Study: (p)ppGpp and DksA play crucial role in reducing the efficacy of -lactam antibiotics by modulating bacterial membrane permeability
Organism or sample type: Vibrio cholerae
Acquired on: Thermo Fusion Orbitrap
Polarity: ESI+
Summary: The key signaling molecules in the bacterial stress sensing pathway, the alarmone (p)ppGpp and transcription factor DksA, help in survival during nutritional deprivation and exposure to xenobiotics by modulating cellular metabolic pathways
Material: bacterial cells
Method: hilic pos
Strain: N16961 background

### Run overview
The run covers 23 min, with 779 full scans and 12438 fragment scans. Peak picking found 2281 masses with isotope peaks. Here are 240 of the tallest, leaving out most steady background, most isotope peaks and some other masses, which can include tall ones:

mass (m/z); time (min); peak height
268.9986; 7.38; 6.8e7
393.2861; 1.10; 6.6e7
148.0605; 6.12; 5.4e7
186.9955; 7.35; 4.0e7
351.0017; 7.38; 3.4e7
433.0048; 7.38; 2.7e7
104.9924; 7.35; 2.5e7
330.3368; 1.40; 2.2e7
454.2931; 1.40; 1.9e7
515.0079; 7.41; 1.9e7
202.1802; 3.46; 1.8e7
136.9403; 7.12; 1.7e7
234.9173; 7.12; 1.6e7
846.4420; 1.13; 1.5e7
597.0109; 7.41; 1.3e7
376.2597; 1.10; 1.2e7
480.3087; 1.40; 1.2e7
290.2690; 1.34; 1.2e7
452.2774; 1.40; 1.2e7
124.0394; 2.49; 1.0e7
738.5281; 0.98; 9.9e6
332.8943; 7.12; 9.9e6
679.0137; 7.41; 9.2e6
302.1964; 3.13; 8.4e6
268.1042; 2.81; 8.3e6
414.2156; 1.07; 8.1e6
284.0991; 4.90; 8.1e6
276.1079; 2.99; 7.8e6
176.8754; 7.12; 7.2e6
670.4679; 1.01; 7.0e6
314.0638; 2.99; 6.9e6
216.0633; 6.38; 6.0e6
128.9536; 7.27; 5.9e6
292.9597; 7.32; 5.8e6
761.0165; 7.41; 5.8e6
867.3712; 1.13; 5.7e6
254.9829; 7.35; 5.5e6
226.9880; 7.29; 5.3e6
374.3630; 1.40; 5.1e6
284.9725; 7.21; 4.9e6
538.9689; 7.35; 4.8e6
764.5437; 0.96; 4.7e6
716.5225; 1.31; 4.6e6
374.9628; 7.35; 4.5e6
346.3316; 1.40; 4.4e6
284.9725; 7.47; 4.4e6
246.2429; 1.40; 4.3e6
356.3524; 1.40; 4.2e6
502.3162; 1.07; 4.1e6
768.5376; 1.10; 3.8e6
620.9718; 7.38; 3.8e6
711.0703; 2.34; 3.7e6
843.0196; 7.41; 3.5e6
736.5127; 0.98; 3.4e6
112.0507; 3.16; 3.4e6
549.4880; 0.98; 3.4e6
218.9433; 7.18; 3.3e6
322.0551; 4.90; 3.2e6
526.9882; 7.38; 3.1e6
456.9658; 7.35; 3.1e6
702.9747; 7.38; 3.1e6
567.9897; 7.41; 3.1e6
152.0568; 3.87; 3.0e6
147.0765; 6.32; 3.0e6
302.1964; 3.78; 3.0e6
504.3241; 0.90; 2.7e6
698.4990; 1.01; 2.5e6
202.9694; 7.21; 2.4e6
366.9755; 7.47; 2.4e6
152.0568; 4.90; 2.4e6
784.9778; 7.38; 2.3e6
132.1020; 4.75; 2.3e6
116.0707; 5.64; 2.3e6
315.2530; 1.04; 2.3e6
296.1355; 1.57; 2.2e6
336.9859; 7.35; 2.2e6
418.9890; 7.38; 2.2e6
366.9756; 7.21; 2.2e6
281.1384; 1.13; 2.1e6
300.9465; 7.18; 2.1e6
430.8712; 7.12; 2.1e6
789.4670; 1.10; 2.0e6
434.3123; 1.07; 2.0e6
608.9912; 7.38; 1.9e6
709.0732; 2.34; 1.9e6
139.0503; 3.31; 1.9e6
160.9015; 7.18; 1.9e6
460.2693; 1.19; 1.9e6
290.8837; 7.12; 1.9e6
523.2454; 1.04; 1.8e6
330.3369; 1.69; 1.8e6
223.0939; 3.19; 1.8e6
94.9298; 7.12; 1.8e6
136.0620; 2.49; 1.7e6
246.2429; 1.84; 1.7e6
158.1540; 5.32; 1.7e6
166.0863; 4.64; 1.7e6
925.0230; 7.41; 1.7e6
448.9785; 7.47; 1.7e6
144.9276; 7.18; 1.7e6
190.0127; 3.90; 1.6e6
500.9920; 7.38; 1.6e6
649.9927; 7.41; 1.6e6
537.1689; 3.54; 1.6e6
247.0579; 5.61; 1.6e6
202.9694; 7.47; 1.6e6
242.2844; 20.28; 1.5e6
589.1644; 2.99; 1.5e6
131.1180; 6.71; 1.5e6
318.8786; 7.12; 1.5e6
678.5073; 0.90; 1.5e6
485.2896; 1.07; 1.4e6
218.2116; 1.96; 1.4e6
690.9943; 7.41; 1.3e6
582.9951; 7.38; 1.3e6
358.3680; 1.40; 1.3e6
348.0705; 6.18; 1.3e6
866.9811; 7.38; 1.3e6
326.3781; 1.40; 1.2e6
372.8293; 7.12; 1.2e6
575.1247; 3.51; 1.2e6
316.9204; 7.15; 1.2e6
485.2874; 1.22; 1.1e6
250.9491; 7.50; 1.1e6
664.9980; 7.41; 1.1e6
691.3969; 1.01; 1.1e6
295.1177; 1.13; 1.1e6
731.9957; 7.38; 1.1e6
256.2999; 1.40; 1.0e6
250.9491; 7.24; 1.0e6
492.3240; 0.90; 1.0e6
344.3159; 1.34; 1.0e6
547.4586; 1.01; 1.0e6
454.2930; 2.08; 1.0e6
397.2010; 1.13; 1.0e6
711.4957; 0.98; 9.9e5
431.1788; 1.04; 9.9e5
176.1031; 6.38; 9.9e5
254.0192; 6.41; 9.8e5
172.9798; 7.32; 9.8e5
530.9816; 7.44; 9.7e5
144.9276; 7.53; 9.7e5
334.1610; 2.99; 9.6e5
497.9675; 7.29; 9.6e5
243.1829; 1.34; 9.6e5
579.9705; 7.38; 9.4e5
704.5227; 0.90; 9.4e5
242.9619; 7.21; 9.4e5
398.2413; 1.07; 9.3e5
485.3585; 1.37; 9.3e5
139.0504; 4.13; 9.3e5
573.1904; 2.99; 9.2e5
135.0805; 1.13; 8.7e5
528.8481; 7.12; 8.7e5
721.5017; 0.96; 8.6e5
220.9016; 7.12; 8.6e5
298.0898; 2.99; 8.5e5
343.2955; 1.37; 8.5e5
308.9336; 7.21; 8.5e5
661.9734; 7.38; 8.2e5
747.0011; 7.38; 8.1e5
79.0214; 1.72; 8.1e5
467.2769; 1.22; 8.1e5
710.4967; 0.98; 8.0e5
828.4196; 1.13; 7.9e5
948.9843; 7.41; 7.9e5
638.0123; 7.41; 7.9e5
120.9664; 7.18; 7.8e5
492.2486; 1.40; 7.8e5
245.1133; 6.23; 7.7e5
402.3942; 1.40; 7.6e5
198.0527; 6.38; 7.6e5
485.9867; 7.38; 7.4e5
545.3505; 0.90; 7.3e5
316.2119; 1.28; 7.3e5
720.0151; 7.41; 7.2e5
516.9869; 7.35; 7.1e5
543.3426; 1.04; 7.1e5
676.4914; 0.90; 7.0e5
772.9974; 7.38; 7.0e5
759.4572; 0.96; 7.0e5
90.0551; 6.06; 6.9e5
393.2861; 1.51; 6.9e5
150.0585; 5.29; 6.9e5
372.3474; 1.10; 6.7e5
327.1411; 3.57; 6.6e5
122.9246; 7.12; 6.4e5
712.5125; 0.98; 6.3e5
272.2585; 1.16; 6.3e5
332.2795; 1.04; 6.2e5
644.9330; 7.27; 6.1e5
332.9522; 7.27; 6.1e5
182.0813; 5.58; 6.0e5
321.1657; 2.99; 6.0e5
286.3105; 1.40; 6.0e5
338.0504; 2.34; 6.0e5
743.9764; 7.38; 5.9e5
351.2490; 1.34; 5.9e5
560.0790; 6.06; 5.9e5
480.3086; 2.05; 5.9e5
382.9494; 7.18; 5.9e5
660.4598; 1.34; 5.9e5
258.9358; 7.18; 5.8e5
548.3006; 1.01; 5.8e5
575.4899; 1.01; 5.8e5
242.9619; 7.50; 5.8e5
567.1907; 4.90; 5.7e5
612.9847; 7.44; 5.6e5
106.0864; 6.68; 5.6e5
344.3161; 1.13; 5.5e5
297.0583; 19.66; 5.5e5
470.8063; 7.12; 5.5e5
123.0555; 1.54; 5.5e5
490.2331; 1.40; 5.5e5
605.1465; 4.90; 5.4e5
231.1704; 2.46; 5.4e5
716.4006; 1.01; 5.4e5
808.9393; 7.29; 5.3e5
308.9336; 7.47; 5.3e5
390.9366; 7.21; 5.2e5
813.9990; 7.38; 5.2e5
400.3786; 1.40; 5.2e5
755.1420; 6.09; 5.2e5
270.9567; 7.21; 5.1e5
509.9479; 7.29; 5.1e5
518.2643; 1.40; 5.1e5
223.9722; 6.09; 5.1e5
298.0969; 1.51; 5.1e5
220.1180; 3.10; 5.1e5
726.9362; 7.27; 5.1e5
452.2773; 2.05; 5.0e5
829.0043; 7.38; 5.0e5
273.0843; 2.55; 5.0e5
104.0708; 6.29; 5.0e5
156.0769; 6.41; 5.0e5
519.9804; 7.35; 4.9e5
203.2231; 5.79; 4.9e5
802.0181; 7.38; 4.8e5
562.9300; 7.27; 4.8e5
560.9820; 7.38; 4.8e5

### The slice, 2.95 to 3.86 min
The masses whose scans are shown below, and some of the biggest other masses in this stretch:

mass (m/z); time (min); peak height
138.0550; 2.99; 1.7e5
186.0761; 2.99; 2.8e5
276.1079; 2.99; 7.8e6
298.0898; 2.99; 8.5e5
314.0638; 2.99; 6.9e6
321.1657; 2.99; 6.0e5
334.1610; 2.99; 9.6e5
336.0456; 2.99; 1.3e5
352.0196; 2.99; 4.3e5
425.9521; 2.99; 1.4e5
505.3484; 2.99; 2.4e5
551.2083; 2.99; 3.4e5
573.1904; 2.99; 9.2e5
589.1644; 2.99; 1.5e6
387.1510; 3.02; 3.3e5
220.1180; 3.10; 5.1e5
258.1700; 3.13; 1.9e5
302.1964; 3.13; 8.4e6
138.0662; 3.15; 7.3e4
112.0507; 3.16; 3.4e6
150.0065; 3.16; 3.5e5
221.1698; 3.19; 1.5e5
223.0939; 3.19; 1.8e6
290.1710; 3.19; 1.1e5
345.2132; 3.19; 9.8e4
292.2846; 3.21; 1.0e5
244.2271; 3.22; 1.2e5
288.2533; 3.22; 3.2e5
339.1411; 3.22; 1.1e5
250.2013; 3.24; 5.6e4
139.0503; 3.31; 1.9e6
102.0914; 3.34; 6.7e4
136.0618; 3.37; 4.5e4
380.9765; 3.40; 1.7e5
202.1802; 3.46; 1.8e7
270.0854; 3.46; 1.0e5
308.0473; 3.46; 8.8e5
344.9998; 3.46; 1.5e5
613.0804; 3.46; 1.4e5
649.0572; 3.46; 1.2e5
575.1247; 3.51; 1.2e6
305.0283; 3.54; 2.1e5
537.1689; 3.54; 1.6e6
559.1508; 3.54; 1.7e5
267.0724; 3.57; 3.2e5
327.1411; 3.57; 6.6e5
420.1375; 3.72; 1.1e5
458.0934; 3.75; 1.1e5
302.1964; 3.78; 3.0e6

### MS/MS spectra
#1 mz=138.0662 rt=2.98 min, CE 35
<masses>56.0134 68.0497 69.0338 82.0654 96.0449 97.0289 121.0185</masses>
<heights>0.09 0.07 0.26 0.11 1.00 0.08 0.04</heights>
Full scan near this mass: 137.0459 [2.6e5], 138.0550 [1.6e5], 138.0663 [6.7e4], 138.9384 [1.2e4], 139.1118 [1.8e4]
Composition C6H8N3O+; not identified further. (p = 0.99).
Annotated peaks:
  m/z 56.0134 C2H2NO+ loss of C4H6N2
  m/z 68.0497 C4H6N+ loss of C2H2N2O
  m/z 69.0338 C4H5O+ loss of C2H3N3
  m/z 82.0654 C5H8N+ loss of CN2O
  m/z 96.0449 C5H6NO+ loss of CH2N2

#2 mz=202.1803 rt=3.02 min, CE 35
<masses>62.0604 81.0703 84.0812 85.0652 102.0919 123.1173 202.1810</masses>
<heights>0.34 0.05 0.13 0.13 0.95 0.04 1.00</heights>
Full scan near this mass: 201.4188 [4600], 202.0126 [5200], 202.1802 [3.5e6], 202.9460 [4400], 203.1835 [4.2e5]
C11H23NO2, seen as [M+H]+. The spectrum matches 4-Hydroxy-1-(2-hydroxyethyl)-2,2,6,6-tetramethylpiperidine, CC1(C)CC(O)CC(C)(C)N1CCO (MSI level 2).
Annotated peaks:
  m/z 62.0604 C2H8NO+
  m/z 81.0703 C6H9+
  m/z 84.0812 C5H10N+ tetrahydropyridinium (piperidine type)
  m/z 85.0652 C5H9O+
  m/z 102.0919 C5H12NO+
  m/z 123.1173 C9H15+
  m/z 202.1810 C11H24NO2+ precursor

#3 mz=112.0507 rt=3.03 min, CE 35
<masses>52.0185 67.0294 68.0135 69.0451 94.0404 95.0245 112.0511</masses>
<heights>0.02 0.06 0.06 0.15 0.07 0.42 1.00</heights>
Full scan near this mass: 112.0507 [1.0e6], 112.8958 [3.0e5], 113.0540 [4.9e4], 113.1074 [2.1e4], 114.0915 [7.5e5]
Neutral formula C4H5N3O ([M+H]+); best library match Cytosine, SMILES N=c1ccnc(O)[nH]1.
Annotated peaks:
  m/z 52.0185 C3H2N+ loss of CH4N2O
  m/z 67.0294 C3H3N2+ loss of CH3NO
  m/z 68.0135 C3H2NO+ loss of CH4N2
  m/z 69.0451 C3H5N2+ loss of HNCO
  m/z 94.0404 C4H4N3+ loss of H2O
  m/z 95.0245 C4H3N2O+ loss of NH3
  m/z 112.0511 C4H6N3O+ precursor

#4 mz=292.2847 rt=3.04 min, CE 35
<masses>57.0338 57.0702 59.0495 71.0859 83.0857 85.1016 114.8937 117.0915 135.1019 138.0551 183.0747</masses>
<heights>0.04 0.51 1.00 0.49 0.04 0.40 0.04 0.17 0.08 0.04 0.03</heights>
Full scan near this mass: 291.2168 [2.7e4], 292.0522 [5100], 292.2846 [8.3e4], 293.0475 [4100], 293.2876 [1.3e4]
Ion C16H38NO3+, likely [M+NH4]+ of C16H34O3; structure open. (p = 0.95).
Annotated peaks:
  m/z 57.0702 C4H9+
  m/z 59.0495 C3H7O+
  m/z 71.0859 C5H11+
  m/z 85.1016 C6H13+
  m/z 117.0915 C6H13O2+
  m/z 135.1019 C6H15O3+

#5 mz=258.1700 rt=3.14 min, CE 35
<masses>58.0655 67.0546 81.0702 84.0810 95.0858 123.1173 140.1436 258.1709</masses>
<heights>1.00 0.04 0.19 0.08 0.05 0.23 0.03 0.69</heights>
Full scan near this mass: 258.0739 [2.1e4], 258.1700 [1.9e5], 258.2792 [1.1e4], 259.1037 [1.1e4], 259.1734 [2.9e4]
Composition C13H24NO4+; not identified further. (p = 1.00).
Annotated peaks:
  m/z 58.0655 C3H8N+
  m/z 67.0546 C5H7+
  m/z 81.0702 C6H9+
  m/z 84.0810 C5H10N+
  m/z 95.0858 C7H11+
  m/z 123.1173 C9H15+
  m/z 258.1709 C13H24NO4+ precursor

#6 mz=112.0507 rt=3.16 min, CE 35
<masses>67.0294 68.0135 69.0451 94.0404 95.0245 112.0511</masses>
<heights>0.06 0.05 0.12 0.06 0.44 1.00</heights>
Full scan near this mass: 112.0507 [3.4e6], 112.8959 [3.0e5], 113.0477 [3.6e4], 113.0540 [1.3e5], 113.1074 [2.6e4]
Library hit: Cytosine; C4H5N3O; [M+H]+; N=c1ccnc(O)[nH]1. Compound class: Organoheterocyclic compounds > Diazines.
Annotated peaks:
  m/z 67.0294 C3H3N2+ loss of CH3NO
  m/z 68.0135 C3H2NO+ loss of CH4N2
  m/z 69.0451 C3H5N2+ loss of HNCO
  m/z 94.0404 C4H4N3+ loss of H2O
  m/z 95.0245 C4H3N2O+ loss of NH3
  m/z 112.0511 C4H6N3O+ precursor

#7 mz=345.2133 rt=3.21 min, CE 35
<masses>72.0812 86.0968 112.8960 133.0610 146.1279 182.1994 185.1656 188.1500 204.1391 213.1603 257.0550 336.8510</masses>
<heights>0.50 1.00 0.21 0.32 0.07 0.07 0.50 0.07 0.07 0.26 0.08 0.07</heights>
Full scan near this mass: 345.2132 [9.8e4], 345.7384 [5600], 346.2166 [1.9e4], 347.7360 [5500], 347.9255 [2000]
Ion C15H29N4O5+, likely [M+H]+ of C15H28N4O5; structure open. (p = 0.96). Likely class: Polypeptides.
Possible structures for C15H28N4O5 [M+H]+ (probability):
  Val-Leu-Asn, CC(C)CC(NC(=O)C(N)C(C)C)C(=O)NC(CC(N)=O)C(=O)O, p=0.21
  Val-Ile-Asn, CCC(C)C(NC(=O)C(N)C(C)C)C(=O)NC(CC(N)=O)C(=O)O, p=0.08
  something else, p=0.71
Annotated peaks:
  m/z 72.0812 C4H10N+
  m/z 86.0968 C5H12N+
  m/z 133.0610 C4H9N2O3+
  m/z 185.1656 C10H21N2O+
  m/z 204.1391 C13H18NO+
  m/z 213.1603 C11H21N2O2+

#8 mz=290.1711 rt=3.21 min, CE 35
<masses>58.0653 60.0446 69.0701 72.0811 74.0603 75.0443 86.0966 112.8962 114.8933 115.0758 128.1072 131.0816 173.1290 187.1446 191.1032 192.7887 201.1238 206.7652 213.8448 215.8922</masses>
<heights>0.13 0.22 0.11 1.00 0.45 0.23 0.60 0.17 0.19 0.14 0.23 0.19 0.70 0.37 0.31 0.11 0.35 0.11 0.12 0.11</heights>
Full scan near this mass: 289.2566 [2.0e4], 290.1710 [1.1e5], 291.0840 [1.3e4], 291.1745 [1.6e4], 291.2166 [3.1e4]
Ion C12H24N3O5+, likely [M+H]+ of C12H23N3O5; structure open. (p = 0.97).
Annotated peaks:
  m/z 58.0653 C3H8N+
  m/z 60.0446 C2H6NO+
  m/z 69.0701 C5H9+
  m/z 72.0811 C4H10N+
  m/z 74.0603 C3H8NO+
  m/z 75.0443 C3H7O2+
  m/z 86.0966 C5H12N+
  m/z 115.0758 C6H11O2+
  m/z 128.1072 C7H14NO+
  m/z 131.0816 C5H11N2O2+
  m/z 173.1290 C8H17N2O2+
  m/z 187.1446 C9H19N2O2+
  m/z 191.1032 C7H15N2O4+ loss of C5H9NO
  m/z 201.1238 C9H17N2O3+ loss of C3H7NO2

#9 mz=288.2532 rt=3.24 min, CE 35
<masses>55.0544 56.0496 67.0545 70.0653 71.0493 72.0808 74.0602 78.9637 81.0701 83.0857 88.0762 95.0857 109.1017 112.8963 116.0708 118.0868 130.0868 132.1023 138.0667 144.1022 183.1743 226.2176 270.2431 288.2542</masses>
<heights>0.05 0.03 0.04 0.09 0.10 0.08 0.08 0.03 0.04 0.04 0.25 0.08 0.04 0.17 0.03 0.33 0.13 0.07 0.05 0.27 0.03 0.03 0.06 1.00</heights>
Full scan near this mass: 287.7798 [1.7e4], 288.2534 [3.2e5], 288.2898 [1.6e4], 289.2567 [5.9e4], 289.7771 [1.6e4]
Ion C16H34NO3+, likely [M+H]+ of C16H33NO3; structure open. (p = 0.89).
Annotated peaks:
  m/z 55.0544 C4H7+
  m/z 56.0496 C3H6N+
  m/z 67.0545 C5H7+
  m/z 70.0653 C4H8N+
  m/z 71.0493 C4H7O+
  m/z 72.0808 C4H10N+
  m/z 74.0602 C3H8NO+
  m/z 81.0701 C6H9+
  m/z 83.0857 C6H11+
  m/z 88.0762 C4H10NO+
  m/z 95.0857 C7H11+
  m/z 109.1017 C8H13+
  m/z 116.0708 C5H10NO2+
  m/z 118.0868 C5H12NO2+
  m/z 130.0868 C6H12NO2+
  m/z 132.1023 C6H14NO2+
  m/z 144.1022 C7H14NO2+
  m/z 183.1743 C12H23O+
  m/z 226.2176 C14H28NO+ loss of C2H6O2
  m/z 270.2431 C16H32NO2+ loss of H2O
  m/z 288.2542 C16H34NO3+ precursor

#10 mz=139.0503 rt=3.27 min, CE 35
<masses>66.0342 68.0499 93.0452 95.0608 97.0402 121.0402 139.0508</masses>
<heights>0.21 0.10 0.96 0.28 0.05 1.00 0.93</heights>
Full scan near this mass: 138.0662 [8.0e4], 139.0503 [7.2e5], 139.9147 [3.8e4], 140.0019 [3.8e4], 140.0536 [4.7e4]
Putatively Urocanic acid (C6H6N2O2, [M+H]+): O=C(O)C=Cc1c[nH]cn1.
Annotated peaks:
  m/z 66.0342 C4H4N+ loss of C2H3NO2
  m/z 68.0499 C4H6N+ loss of C2HNO2
  m/z 93.0452 C5H5N2+ loss of CH2O2
  m/z 95.0608 C5H7N2+ loss of CO2
  m/z 97.0402 C4H5N2O+ loss of C2H2O
  m/z 121.0402 C6H5N2O+ loss of H2O
  m/z 139.0508 C6H7N2O2+ precursor

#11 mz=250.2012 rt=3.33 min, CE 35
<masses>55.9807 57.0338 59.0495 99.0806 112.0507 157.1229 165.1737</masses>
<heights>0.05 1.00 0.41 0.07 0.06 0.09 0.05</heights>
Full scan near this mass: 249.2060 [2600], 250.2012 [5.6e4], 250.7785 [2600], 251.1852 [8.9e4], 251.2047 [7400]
Ion formula probably C12H28NO4+. (p = 0.67).
Annotated peaks:
  m/z 57.0338 C3H5O+
  m/z 59.0495 C3H7O+
  m/z 99.0806 C6H11O+
  m/z 157.1229 C9H17O2+

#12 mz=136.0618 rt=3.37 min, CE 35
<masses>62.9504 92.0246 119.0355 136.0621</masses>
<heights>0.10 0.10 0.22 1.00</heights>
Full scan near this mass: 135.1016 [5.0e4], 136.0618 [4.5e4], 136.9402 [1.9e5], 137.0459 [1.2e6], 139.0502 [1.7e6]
Composition C5H6N5+; not identified further. (p = 1.00).
Annotated peaks:
  m/z 92.0246 C4H2N3+ loss of CH4N2
  m/z 119.0355 C5H3N4+ loss of NH3
  m/z 136.0621 C5H6N5+ precursor

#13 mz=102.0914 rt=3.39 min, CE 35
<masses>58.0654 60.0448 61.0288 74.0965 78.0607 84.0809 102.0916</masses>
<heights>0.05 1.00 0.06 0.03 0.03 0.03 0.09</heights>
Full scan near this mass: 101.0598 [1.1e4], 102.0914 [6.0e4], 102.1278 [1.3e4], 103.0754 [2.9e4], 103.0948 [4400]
Composition C5H12NO+; not identified further. Possibly formed in the source. (p = 1.00).
Annotated peaks:
  m/z 58.0654 C3H8N+ loss of C2H4O
  m/z 60.0448 C2H6NO+ loss of C3H6
  m/z 102.0916 C5H12NO+ precursor

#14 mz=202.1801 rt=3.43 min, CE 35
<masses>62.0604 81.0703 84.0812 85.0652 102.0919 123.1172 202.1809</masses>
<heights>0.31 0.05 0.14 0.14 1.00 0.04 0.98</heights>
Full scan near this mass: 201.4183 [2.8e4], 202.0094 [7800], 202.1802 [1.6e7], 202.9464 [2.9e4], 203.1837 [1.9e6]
Putatively 4-Hydroxy-1-(2-hydroxyethyl)-2,2,6,6-tetramethylpiperidine (C11H23NO2, [M+H]+): CC1(C)CC(O)CC(C)(C)N1CCO.
Annotated peaks:
  m/z 62.0604 C2H8NO+
  m/z 81.0703 C6H9+
  m/z 84.0812 C5H10N+ tetrahydropyridinium (piperidine type)
  m/z 85.0652 C5H9O+
  m/z 102.0919 C5H12NO+
  m/z 123.1172 C9H15+
  m/z 202.1809 C11H24NO2+ precursor

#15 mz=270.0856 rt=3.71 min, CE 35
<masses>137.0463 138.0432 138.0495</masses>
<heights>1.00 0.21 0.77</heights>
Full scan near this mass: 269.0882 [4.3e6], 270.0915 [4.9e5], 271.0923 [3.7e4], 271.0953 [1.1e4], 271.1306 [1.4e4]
Formula: undetermined. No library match. The spectrum may be mixed.

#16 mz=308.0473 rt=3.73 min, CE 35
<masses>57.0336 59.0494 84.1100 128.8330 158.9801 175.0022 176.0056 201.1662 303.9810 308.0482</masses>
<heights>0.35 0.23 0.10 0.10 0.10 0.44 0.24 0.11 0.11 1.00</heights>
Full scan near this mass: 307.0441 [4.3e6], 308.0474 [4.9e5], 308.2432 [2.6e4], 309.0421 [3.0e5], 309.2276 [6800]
[M+K]+ of C10H12N4O5; probably Inosine, O=c1nc[nH]c2c1ncn2C1OC(CO)C(O)C1O or a near isomer. What was isolated is the M+1 isotope of that ion. (p = 0.72)

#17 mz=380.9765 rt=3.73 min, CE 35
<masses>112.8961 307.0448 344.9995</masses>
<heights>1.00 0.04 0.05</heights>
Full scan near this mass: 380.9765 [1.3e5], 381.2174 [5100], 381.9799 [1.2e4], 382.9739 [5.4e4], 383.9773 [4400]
Reads as inorganic or metal-containing ion. This scan alone may not settle the call. (p = 0.78)

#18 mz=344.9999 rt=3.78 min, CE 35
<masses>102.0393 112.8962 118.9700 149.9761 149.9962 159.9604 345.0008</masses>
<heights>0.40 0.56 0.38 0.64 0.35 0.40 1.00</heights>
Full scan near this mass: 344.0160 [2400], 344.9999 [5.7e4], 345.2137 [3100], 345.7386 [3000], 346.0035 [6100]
Reads as inorganic or metal-containing ion. (p = 0.65)

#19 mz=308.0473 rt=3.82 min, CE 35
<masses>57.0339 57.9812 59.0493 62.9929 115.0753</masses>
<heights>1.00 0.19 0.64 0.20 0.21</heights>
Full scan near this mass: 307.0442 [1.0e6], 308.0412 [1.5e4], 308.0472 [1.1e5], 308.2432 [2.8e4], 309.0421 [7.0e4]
Formula: undetermined. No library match.

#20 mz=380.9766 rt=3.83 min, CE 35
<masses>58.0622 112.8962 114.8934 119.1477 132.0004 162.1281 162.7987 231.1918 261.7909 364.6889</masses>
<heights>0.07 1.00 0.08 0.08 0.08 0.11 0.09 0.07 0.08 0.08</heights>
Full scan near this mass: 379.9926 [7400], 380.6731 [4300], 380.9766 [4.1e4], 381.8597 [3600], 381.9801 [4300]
Reads as inorganic or metal-containing ion. (p = 0.80)

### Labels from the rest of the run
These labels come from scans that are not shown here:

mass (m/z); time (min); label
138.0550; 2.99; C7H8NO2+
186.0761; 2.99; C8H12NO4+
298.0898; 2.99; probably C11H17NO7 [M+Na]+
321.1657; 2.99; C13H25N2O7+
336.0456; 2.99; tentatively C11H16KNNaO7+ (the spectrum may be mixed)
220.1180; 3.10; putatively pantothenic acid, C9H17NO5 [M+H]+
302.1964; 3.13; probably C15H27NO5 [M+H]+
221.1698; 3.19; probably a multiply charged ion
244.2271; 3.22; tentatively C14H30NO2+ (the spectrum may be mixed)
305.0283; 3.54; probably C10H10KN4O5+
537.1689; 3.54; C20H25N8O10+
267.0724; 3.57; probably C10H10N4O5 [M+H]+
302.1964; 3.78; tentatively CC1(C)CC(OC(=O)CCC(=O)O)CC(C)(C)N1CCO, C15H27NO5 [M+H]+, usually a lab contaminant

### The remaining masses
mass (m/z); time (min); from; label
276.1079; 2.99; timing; probably [M+H]+ of the molecule that gives 298.0898 (C11H17NO7)
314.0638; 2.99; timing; probably [M+K]+ of the molecule that gives 298.0898 (C11H17NO7)
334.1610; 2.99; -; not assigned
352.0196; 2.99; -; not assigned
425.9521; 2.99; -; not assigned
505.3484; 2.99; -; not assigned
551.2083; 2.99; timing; probably [2M+H]+ of the molecule that gives 298.0898 (C11H17NO7)
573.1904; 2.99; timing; probably [2M+Na]+ of the molecule that gives 298.0898 (C11H17NO7)
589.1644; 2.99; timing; probably [2M+K]+ of the molecule that gives 298.0898 (C11H17NO7)
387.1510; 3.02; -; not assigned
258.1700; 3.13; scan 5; C13H24NO4+
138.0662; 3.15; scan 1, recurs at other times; C6H8N3O+ (perhaps background, or a peak's tail)
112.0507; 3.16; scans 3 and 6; putatively Cytosine, C4H5N3O [M+H]+
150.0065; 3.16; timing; probably [M+K]+ of the molecule that gives 112.0507 (putatively Cytosine)
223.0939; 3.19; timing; probably [2M+H]+ of the molecule that gives 112.0507 (putatively Cytosine)
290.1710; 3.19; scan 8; probably C12H23N3O5 [M+H]+
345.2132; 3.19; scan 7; probably C15H28N4O5 [M+H]+
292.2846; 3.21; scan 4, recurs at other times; probably C16H34O3 [M+NH4]+ (perhaps background, or a peak's tail)
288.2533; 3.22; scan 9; probably C16H33NO3 [M+H]+
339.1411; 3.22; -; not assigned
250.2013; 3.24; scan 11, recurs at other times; tentatively C12H28NO4+ (perhaps background, or a peak's tail)
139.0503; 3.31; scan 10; putatively Urocanic acid, C6H6N2O2 [M+H]+
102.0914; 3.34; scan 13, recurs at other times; C5H12NO+ (perhaps background, or a peak's tail)
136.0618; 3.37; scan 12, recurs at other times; C5H6N5+ (perhaps background, or a peak's tail)
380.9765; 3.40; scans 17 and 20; probably an inorganic or metal-containing ion
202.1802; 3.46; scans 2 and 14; putatively 4-Hydroxy-1-(2-hydroxyethyl)-2,2,6,6-tetramethylpiperidine, C11H23NO2 [M+H]+, usually a lab contaminant
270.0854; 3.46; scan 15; not assigned
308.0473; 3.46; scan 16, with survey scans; probably an isotope peak of 307.0441
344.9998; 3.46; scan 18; probably an inorganic or metal-containing ion
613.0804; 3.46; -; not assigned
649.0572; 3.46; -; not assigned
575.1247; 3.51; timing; probably [M+K]+ of the molecule that gives 537.1689 (C20H24N8O10)
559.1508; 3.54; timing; probably [M+Na]+ of the molecule that gives 537.1689 (C20H24N8O10)
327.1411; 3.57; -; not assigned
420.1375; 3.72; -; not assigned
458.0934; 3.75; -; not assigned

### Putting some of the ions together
- At 2.99 min, 6 masses probably come from one molecule, C11H17NO7: 298.0898 [M+Na]+, 276.1079 [M+H]+, 314.0638 [M+K]+, 551.2083 [2M+H]+, 573.1904 [2M+Na]+ and 589.1644 [2M+K]+.
- At 3.16 min, 3 masses probably come from one molecule, putatively Cytosine (C4H5N3O): 112.0507 [M+H]+, 150.0065 [M+K]+ and 223.0939 [2M+H]+.
- At 3.54 min, 3 masses probably come from one molecule, C20H24N8O10: 537.1689 [M+H]+, 559.1508 [M+Na]+ and 575.1247 [M+K]+.